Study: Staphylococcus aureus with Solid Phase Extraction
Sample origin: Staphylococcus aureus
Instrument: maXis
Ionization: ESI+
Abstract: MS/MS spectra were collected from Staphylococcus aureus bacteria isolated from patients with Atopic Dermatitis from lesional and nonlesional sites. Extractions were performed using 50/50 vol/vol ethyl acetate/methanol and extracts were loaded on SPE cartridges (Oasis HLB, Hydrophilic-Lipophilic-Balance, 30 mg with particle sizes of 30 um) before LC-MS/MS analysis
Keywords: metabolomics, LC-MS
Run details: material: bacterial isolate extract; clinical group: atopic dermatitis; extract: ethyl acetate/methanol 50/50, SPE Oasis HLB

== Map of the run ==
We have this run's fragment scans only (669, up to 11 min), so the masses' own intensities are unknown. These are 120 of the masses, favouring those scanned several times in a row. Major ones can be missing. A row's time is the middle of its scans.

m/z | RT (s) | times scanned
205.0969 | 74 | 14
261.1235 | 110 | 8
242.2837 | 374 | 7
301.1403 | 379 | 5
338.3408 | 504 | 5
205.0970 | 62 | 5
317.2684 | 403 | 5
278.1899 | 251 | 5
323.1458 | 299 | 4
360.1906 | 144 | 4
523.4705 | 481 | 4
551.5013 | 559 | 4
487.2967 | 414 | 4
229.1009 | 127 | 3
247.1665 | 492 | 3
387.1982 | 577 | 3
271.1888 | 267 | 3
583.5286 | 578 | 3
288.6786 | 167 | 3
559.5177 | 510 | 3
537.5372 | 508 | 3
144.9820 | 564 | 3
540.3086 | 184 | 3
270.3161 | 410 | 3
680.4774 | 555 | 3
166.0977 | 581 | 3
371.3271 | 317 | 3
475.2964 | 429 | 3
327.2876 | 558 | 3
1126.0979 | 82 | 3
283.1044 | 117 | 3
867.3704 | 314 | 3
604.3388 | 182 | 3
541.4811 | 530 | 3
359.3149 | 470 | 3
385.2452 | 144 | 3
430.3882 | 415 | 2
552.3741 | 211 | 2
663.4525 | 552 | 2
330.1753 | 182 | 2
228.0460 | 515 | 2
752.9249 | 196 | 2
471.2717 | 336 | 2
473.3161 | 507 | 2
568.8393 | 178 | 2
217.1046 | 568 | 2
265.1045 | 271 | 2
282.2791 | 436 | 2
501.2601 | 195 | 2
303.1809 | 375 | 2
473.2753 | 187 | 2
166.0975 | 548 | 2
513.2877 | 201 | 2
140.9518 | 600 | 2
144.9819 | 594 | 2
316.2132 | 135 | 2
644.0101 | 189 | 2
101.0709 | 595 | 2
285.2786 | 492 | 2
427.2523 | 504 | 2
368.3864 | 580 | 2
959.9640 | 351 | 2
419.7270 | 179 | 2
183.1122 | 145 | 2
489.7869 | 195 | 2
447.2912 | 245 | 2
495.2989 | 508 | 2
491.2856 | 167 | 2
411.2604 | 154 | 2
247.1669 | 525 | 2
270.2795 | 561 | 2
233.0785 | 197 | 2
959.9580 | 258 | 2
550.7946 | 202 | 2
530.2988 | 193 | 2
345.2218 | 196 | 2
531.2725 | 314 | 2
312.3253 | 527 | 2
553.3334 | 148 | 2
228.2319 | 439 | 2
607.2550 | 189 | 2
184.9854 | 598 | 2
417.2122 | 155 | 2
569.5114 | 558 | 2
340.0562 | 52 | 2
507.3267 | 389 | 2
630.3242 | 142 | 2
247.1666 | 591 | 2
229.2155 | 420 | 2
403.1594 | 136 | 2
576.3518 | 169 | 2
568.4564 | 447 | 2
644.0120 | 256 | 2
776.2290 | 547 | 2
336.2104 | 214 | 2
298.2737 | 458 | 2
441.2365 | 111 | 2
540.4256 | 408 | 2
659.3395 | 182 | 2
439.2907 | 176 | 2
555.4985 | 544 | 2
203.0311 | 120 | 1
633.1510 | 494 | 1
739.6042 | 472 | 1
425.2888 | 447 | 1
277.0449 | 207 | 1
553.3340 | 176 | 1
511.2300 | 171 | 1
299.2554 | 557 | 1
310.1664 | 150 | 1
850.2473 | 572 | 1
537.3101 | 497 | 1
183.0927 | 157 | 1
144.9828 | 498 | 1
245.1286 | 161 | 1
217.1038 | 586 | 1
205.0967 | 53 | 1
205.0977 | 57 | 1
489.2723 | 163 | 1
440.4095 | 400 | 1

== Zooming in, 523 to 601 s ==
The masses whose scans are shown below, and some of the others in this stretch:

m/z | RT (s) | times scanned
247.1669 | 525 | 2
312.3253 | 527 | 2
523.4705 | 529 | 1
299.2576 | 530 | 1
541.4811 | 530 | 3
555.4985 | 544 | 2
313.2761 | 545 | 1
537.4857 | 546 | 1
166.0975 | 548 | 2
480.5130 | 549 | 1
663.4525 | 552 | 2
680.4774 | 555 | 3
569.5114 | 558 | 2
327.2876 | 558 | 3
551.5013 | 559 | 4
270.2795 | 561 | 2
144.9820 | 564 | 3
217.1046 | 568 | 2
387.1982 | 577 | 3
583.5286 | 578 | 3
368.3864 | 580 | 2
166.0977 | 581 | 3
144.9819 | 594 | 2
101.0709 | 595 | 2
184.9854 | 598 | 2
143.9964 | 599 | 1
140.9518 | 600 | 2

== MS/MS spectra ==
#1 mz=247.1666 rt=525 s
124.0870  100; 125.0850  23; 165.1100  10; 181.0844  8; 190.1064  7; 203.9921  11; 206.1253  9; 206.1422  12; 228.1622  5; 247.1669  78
The ion is C12H19N6+. A better scan would help confirm this.
Peak formulas, by exact mass:
247.1669 = C12H19N6+ (precursor)
190.1064 = C9H12N5+ (loss of C3H7N)
124.0870 = C6H10N3+ (loss of C6H9N3)

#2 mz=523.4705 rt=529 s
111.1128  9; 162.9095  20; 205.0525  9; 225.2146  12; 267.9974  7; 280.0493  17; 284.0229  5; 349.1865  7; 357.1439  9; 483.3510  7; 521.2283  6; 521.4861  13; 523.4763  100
The ion is C33H63O4+. Another ion of the same compound would help confirm this.

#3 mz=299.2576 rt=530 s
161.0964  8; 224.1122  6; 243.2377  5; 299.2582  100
Tentative composition C18H35O3+. A better scan would help confirm this.

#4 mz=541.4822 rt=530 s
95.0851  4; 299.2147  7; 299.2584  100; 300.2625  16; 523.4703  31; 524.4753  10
Tentative composition C33H65O5+. A better scan would help confirm this.
Peak formulas, by exact mass:
523.4703 = C33H63O4+ (loss of H2O)
299.2584 = C18H35O3+
95.0851 = C7H11+

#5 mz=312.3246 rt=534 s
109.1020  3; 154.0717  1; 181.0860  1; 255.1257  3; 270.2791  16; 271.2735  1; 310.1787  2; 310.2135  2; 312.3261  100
Tentative composition C20H42NO+.
Peak formulas, by exact mass:
312.3261 = C20H42NO+ (precursor)
270.2791 = C17H36NO+ (loss of C3H6)
109.1020 = C8H13+

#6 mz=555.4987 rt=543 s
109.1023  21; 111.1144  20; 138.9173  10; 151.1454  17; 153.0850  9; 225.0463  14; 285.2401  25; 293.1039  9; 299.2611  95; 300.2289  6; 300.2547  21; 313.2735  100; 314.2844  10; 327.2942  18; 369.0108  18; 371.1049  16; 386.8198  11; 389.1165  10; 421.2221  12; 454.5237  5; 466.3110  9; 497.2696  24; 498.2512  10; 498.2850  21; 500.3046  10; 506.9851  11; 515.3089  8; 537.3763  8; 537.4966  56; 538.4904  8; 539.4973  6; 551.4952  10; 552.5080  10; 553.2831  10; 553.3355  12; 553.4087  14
Tentative composition C34H67O5+.

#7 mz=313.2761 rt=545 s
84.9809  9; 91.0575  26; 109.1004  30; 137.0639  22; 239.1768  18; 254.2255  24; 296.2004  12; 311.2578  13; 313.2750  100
Tentative composition C19H37O3+. Possibly formed in the source.

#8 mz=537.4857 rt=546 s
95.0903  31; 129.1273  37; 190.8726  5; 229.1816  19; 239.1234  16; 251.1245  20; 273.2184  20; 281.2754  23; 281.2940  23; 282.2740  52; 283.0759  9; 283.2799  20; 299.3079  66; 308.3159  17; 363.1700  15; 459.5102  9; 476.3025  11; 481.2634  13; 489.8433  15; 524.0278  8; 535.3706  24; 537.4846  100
Tentative composition C34H65O4+. Another ion of the same compound would help confirm this. Much of the strong signal is not assigned to this ion.

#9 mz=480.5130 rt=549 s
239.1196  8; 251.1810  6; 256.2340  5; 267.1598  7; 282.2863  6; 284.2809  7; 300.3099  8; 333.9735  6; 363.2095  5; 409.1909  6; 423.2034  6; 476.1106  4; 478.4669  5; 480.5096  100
Tentative composition C32H66NO+. A better scan would help confirm this.

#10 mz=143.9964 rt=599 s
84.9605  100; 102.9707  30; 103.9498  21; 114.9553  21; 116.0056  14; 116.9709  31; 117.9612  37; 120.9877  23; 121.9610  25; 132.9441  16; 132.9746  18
Likely inorganic or metal-containing ion. A better scan would help confirm this.

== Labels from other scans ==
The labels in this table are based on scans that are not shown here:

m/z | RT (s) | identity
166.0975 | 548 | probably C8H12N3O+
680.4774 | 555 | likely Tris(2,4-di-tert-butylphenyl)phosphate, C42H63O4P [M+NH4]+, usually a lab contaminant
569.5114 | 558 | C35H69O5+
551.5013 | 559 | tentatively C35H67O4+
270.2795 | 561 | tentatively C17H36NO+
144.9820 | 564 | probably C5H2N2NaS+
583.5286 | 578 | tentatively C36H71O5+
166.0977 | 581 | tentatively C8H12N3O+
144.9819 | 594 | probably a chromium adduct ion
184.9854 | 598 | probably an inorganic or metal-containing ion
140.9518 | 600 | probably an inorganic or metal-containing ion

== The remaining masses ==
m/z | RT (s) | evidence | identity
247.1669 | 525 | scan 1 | probably C12H19N6+
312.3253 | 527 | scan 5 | tentatively C20H42NO+
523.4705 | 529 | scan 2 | probably C33H63O4+
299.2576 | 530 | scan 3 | tentatively C18H35O3+
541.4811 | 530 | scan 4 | tentatively C33H65O5+
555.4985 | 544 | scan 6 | tentatively C34H67O5+
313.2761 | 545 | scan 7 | tentatively C19H37O3+
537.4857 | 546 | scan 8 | tentatively C34H65O4+ (the spectrum may be mixed)
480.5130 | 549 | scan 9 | tentatively C32H66NO+
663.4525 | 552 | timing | probably [M+H]+ of the molecule that gives 680.4774 (likely Tris(2,4-di-tert-butylphenyl)phosphate), usually a lab contaminant
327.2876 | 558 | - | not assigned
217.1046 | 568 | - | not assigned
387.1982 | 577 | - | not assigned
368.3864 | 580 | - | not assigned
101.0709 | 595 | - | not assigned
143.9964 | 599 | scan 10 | probably an inorganic or metal-containing ion

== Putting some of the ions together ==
- At 555 s, 2 masses probably come from one molecule, likely Tris(2,4-di-tert-butylphenyl)phosphate (C42H63O4P), usually a lab contaminant: 680.4774 [M+NH4]+ and 663.4525 [M+H]+.